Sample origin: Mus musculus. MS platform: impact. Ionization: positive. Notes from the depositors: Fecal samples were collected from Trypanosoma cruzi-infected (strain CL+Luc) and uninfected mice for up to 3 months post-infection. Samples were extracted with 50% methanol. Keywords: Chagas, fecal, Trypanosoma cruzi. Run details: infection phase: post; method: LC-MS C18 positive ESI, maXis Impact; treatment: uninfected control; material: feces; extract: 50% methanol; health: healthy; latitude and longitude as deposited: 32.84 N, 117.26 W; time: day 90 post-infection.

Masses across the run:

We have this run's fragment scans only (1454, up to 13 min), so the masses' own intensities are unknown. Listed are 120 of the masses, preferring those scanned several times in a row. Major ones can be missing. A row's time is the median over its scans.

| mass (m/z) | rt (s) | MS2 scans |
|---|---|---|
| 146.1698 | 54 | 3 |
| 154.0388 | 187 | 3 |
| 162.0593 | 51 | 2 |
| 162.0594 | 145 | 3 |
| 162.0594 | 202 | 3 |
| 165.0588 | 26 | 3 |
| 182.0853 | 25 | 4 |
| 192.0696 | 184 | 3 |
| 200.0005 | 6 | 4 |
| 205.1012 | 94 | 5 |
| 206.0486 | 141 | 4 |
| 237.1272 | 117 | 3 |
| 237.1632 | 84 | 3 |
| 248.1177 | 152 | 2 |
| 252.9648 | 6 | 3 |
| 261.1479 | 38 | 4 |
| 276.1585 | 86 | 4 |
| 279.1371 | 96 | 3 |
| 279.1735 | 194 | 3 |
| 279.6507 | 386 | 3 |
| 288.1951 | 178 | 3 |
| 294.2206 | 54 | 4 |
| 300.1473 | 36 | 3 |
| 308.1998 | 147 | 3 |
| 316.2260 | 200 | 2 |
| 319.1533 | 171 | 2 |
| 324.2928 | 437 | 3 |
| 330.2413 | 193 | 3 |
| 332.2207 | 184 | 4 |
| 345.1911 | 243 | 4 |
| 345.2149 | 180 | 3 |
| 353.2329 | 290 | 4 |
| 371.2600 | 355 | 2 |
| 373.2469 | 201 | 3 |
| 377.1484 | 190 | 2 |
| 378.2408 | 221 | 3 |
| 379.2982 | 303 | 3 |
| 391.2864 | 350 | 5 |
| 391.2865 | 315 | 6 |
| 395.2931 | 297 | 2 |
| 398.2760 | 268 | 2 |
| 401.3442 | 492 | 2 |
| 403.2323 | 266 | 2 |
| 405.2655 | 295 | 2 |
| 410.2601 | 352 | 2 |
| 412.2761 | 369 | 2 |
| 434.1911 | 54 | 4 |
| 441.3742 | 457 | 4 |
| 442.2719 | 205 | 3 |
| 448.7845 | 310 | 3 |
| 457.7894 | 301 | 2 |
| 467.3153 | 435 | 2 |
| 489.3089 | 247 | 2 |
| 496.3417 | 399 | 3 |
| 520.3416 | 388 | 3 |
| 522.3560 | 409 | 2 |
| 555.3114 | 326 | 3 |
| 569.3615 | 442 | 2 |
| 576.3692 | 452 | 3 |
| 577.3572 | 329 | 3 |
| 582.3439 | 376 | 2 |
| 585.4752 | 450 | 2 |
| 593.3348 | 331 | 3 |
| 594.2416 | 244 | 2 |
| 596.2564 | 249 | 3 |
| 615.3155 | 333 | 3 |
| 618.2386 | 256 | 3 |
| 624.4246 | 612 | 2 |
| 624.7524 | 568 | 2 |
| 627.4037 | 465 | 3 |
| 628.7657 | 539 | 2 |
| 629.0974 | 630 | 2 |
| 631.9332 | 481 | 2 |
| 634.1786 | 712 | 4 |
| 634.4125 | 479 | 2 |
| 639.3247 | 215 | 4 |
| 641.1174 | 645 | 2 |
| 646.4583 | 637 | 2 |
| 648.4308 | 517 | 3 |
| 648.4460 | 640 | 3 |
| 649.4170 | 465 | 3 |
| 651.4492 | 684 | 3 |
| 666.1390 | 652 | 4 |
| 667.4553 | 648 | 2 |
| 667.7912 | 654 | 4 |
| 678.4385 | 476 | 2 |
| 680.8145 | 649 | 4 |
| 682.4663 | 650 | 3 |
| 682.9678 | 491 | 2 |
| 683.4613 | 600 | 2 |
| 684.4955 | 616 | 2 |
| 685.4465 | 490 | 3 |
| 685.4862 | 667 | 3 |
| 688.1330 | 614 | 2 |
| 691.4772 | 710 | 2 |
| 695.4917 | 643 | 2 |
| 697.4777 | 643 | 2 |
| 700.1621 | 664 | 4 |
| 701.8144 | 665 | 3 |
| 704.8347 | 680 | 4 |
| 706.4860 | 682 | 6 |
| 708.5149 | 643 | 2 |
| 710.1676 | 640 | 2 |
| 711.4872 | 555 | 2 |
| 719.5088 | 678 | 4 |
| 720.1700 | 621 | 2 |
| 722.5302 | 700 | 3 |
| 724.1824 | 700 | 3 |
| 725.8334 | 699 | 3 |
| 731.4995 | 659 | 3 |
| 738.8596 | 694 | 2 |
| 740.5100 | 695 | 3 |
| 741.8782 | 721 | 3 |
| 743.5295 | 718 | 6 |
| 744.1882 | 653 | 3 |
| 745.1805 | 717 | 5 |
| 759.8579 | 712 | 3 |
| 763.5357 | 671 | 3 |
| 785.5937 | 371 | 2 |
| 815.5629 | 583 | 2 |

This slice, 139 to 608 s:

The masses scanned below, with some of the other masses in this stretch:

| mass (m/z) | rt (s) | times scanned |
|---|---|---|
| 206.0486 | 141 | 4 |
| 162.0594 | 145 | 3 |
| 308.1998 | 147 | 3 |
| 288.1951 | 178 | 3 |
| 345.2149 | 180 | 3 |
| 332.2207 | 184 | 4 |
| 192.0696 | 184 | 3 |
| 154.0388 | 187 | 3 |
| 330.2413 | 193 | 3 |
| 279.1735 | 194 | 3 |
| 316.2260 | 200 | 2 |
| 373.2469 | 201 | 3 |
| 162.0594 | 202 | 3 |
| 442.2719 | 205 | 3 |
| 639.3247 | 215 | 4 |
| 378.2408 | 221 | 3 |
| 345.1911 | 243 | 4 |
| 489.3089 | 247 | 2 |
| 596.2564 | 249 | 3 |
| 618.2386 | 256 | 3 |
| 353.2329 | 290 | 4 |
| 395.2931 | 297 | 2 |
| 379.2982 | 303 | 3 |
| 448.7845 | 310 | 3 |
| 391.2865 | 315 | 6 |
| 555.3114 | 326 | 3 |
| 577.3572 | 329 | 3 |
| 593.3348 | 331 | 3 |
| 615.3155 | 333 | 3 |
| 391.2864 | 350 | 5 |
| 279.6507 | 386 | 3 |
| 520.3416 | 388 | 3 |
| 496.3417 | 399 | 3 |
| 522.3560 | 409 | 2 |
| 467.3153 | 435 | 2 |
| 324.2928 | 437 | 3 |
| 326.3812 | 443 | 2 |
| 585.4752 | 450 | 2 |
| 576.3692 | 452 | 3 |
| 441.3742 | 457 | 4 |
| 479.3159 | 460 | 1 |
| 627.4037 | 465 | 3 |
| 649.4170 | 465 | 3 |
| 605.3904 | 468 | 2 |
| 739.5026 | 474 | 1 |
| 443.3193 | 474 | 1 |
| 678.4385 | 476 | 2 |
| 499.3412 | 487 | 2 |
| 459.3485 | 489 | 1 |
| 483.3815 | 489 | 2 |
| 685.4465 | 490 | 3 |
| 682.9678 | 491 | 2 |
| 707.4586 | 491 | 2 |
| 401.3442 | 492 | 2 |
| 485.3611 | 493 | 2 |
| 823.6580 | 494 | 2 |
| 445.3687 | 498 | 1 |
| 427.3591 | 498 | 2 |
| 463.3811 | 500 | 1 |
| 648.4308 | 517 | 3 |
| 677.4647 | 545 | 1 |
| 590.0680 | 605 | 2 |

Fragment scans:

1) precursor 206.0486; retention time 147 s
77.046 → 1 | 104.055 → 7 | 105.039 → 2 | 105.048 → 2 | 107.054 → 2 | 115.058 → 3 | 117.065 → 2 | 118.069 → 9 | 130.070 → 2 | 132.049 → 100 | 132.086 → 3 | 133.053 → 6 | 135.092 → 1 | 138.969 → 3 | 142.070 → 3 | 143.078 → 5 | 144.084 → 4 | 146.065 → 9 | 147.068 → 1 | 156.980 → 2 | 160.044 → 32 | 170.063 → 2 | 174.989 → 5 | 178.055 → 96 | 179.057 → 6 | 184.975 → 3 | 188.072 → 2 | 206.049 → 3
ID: Best formula C7H11NO4S as [M+H]+; not identified further.
Annotated peaks:
104.055 C4H10NS+
118.069 C5H12NS+ loss of C2O4
132.049 C5H10NOS+ loss of C2H2O3
160.044 C6H10NO2S+ loss of CH2O2
178.055 C6H12NO3S+ loss of CO
206.049 precursor

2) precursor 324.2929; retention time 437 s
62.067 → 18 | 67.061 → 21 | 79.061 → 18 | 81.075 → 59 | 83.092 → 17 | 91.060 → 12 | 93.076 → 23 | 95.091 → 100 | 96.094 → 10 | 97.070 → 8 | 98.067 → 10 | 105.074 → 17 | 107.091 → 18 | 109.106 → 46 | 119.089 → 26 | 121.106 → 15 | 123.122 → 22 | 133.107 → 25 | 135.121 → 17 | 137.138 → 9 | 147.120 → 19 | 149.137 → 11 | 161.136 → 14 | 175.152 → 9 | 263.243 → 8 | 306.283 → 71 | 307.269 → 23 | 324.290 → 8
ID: Composition C20H38NO2+; not identified further. A better scan would help confirm this. Much of the strong signal is not assigned to this ion.

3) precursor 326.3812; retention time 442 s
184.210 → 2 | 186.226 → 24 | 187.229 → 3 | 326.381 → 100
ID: Composition C22H48N+; not identified further. A better scan would help confirm this.

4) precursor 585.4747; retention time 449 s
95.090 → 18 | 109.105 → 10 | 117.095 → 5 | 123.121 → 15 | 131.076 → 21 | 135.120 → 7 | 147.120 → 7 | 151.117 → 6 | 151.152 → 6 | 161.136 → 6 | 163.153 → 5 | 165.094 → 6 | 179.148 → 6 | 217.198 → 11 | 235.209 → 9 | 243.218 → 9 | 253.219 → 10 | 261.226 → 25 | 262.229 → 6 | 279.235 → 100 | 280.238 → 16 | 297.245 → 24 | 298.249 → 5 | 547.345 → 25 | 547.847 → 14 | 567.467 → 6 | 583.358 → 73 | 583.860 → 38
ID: Tentative composition C34H65O7+. A better scan would help confirm this. Much of the strong signal is not assigned to this ion.

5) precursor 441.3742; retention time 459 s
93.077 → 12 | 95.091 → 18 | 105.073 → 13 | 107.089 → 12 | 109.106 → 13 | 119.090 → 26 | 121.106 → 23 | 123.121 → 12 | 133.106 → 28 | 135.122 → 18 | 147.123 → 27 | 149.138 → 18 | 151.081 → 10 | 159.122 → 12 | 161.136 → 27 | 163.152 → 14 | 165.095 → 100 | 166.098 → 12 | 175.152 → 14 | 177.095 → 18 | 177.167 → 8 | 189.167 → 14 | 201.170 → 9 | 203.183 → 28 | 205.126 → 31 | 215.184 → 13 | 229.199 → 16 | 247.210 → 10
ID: Tentative composition C30H49O2+. Much of the strong signal is not assigned to this ion.

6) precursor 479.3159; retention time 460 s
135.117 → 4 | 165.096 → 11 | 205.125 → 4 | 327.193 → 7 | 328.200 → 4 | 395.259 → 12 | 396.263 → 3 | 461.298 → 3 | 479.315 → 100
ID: Tentative composition C29H44NaO4+. A better scan would help confirm this.
Ranked candidates for C29H44O4 [M+Na]+:
Callystatin A, CCC(C=CC1CC=CC(=O)O1)=CC(C)CC=CC(C)=CC(C)C(=O)C(C)C(O)C(C)CC (26%)
COc1cc(C)c(OC)c(CC=C(C)CCC=C(C)CCCC(C)C(=O)CC2OC2(C)C)c1 (4%)
something else (70%)
Annotated peaks:
205.125 C13H17O2+
327.193 C19H28NaO3+
479.315 precursor

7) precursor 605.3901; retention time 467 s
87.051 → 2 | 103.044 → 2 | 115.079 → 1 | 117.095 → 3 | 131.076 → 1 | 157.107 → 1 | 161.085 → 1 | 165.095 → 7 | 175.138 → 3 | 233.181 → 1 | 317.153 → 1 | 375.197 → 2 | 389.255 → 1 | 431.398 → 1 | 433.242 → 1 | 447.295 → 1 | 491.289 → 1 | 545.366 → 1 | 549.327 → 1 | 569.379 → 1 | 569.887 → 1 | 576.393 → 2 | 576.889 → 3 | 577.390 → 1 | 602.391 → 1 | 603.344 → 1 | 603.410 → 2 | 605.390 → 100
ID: Precursor loses C4H8 to 549.327, C2H4O2 to 545.366.

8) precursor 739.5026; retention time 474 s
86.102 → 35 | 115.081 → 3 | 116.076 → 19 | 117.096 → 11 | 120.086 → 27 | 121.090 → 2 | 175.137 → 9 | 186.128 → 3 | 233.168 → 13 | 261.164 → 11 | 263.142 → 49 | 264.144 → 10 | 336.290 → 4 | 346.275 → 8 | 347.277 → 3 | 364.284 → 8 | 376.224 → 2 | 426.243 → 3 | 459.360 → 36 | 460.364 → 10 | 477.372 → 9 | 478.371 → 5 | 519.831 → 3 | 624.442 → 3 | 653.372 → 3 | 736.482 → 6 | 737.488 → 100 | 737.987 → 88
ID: Tentative composition C42H67N4O7+. A better scan would help confirm this.

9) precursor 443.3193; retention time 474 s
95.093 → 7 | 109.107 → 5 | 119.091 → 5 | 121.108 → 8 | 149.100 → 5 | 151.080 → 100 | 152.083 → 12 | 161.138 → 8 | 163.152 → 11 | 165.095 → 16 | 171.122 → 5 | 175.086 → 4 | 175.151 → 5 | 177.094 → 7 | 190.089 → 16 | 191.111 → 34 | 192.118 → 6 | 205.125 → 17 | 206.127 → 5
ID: Tentative composition C28H43O4+. A better scan would help confirm this. Much of the strong signal is not assigned to this ion.

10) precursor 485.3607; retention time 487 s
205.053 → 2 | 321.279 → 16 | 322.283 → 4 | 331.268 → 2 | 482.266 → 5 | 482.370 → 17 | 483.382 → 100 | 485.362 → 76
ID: Composition C29H50NaO4+; not identified further. This ion alone may not settle the call.

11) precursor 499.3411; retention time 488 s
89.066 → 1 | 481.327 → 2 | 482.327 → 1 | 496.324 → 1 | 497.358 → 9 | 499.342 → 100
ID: Tentative composition C29H48NaO5+. A better scan would help confirm this.

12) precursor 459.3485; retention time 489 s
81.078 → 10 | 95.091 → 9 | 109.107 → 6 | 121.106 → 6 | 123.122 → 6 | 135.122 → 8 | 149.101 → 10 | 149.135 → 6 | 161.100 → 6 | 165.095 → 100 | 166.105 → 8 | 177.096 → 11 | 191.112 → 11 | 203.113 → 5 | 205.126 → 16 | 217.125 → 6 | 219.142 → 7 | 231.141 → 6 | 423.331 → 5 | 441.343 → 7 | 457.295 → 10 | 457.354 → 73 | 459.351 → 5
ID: Composition C29H47O4+; not identified further. A better scan would help confirm this. Much of the strong signal is not assigned to this ion.

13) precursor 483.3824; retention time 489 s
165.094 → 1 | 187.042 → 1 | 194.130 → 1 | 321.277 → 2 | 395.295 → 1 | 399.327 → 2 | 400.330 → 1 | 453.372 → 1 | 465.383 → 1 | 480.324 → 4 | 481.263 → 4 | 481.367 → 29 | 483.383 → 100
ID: Tentative composition C30H52NaO3+. A better scan would help confirm this.

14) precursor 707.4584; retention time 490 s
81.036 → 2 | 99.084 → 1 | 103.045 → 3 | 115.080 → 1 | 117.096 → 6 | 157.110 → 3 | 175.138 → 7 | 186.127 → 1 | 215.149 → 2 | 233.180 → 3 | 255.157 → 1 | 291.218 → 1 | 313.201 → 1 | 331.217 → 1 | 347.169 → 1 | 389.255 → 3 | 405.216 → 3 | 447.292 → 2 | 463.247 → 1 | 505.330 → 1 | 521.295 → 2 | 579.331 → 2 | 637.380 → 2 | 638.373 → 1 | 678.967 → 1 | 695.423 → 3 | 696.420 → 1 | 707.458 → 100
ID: Tentative composition C34H68NaO13+. A better scan would help confirm this.

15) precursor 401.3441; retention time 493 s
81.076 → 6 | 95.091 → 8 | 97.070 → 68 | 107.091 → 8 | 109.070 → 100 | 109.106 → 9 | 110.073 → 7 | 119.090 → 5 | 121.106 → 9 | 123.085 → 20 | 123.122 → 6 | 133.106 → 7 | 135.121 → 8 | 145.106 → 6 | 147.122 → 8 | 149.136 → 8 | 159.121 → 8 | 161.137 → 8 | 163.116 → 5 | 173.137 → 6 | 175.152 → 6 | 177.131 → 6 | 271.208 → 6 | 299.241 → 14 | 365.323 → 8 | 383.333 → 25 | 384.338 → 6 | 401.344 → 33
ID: Likely formula C27H44O2 ([M+H]+, ion C27H45O2+). Much of the strong signal is not assigned to this ion.

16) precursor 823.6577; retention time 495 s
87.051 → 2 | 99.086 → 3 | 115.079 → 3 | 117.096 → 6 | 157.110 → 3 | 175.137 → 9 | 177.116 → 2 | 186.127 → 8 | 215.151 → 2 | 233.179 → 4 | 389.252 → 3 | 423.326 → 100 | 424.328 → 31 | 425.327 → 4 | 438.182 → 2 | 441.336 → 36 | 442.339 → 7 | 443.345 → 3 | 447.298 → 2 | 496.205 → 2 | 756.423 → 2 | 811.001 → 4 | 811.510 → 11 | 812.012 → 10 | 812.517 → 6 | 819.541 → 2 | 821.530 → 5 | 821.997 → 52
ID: Elutes with scan 15, and the two masses fit one molecule, C27H44O2, as [M+H]+ there and [2M+Na]+ here. So this ion is probably C54H88NaO4+.

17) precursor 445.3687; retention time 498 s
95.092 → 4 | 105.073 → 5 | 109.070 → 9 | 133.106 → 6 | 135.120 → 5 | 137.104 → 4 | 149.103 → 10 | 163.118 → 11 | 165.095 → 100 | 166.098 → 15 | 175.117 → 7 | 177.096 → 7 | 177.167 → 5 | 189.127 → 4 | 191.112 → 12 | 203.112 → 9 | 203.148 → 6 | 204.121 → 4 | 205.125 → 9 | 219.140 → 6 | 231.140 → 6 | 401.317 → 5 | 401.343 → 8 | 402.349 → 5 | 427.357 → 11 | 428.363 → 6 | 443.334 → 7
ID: Composition C29H49O3+; not identified further. A better scan would help confirm this. Much of the strong signal is not assigned to this ion.

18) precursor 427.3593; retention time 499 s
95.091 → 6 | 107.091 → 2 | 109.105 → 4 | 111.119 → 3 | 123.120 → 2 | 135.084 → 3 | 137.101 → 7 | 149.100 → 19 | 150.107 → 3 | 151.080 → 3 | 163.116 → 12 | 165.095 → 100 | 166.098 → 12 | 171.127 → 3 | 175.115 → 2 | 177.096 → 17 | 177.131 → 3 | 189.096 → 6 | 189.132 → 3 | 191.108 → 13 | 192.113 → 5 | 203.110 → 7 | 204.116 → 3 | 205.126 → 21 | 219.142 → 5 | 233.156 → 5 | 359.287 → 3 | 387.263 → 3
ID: Composition C29H47O2+; not identified further. A better scan would help confirm this. Much of the strong signal is not assigned to this ion.

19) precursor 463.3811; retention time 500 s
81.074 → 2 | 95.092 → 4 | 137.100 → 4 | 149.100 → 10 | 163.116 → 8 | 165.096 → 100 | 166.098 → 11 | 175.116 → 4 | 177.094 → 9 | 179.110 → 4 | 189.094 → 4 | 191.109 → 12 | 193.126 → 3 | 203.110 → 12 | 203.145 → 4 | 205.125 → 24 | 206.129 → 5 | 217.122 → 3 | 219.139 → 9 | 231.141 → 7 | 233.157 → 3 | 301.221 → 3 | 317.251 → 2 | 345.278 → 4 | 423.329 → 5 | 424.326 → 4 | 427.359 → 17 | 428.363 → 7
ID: Tentative composition C29H51O4+. This ion alone may not settle the call. Much of the strong signal is not assigned to this ion.

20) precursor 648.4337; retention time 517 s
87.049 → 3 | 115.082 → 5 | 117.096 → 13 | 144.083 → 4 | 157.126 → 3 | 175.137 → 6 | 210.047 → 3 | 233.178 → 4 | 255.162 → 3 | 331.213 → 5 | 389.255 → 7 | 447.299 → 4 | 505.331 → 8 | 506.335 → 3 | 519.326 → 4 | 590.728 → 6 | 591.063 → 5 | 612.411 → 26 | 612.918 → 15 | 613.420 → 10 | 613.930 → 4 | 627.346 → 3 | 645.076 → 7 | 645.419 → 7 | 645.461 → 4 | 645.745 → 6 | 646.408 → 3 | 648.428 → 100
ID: Precursor loses 2 H2O to 612.411.

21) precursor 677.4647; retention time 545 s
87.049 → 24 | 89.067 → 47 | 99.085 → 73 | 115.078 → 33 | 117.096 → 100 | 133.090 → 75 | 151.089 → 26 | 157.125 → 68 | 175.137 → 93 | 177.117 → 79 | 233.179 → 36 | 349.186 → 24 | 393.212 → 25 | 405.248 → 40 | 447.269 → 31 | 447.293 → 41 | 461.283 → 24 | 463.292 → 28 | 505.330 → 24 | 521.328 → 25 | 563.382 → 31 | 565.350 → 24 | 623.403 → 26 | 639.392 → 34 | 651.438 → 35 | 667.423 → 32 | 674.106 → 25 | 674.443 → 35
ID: Fragments with one fitting formula: 157.125 C9H17O2+, 115.078 C6H11O2+.

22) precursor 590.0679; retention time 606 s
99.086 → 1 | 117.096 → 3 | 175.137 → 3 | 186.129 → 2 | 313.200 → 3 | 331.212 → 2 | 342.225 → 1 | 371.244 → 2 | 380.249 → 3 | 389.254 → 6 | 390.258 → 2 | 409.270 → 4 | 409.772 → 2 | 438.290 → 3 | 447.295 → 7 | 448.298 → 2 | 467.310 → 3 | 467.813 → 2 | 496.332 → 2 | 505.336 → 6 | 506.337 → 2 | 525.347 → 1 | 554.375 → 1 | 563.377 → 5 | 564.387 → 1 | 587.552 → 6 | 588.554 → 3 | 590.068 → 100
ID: Likely inorganic or metal-containing ion. A better scan would help confirm this.

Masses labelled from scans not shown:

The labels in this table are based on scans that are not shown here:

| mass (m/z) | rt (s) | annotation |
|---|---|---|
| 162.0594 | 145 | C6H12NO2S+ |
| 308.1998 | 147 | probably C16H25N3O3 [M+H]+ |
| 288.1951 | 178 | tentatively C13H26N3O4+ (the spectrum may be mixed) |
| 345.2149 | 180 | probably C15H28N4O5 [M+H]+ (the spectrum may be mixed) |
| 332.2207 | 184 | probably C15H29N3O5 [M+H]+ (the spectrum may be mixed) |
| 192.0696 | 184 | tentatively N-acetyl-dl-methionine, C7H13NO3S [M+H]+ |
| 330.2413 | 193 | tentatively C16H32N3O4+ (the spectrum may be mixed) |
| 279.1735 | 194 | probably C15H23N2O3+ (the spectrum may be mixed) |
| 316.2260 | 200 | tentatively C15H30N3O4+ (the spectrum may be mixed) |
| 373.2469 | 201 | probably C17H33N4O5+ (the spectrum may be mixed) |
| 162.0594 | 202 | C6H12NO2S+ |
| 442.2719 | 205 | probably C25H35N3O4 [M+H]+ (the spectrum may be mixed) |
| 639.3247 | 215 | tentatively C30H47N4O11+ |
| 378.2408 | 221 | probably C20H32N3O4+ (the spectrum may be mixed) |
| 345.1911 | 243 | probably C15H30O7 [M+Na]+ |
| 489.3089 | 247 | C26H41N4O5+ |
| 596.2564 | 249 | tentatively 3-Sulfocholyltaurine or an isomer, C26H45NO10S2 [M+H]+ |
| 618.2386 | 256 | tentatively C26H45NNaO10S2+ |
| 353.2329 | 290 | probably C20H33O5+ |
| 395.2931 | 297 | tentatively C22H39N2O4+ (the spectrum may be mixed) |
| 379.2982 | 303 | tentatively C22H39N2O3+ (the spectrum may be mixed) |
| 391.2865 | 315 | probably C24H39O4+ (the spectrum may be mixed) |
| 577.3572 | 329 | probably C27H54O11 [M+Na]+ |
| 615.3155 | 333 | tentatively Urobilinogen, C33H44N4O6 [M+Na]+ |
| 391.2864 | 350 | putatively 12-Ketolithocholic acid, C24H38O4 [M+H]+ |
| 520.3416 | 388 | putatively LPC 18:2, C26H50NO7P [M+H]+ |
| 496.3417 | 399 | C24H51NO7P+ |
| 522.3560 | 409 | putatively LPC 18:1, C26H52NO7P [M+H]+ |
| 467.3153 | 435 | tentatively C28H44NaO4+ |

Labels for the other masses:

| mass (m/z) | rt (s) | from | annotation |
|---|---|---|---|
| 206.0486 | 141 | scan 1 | probably C7H11NO4S [M+H]+ |
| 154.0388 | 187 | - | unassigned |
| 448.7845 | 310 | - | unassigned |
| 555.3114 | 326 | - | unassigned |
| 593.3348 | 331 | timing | probably [M+H]+ of the molecule that gives 615.3155 (tentatively Urobilinogen) |
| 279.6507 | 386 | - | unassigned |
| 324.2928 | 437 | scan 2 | probably C20H38NO2+ (the spectrum may be mixed) |
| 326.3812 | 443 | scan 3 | probably C22H48N+ |
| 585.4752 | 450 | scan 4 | tentatively C34H65O7+ (the spectrum may be mixed) |
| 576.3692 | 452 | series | probably an ethoxylated polymer, one of a series 44.026 Da apart in neutral mass |
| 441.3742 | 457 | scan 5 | tentatively C30H49O2+ (the spectrum may be mixed) |
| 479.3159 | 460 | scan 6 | tentatively C29H44NaO4+ |
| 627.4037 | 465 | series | probably an ethoxylated polymer, one of a series 44.026 Da apart in neutral mass |
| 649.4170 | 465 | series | probably an ethoxylated polymer, one of a series 44.026 Da apart in neutral mass |
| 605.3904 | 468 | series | probably an ethoxylated polymer, one of a series 44.026 Da apart in neutral mass |
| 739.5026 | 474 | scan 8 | tentatively C42H67N4O7+ |
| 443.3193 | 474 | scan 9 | tentatively C28H43O4+ (the spectrum may be mixed) |
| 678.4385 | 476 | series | probably an ethoxylated polymer, one of a series 44.026 Da apart in neutral mass |
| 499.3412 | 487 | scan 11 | tentatively C29H48NaO5+ |
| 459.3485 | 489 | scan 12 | probably C29H47O4+ (the spectrum may be mixed) |
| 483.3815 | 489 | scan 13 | tentatively C30H52NaO3+ |
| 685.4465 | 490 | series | probably an ethoxylated polymer, one of a series 44.026 Da apart in neutral mass |
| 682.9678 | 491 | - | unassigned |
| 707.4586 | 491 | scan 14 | tentatively C34H68NaO13+, in a PEG-type series, so probably a contaminant |
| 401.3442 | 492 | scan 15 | probably C27H44O2 [M+H]+ (the spectrum may be mixed) |
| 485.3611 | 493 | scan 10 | probably C29H50NaO4+ |
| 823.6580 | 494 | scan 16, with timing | probably [2M+Na]+ of the molecule that gives 401.3442 (C27H44O2) |
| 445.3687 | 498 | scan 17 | probably C29H49O3+ (the spectrum may be mixed) |
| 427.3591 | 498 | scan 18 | probably C29H47O2+ (the spectrum may be mixed) |
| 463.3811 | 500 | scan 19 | tentatively C29H51O4+ (the spectrum may be mixed) |
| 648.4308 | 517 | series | probably an ethoxylated polymer, one of a series 44.026 Da apart in neutral mass |
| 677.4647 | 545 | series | probably an ethoxylated polymer, one of a series 44.026 Da apart in neutral mass |
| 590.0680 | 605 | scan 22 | probably an inorganic or metal-containing ion |

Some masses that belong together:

- At 333 s, 2 masses probably come from one molecule, tentatively Urobilinogen (C33H44N4O6): 615.3155 [M+Na]+ and 593.3348 [M+H]+.
- At 492 s, 2 masses probably come from one molecule, C27H44O2: 401.3442 [M+H]+ and 823.6580 [2M+Na]+.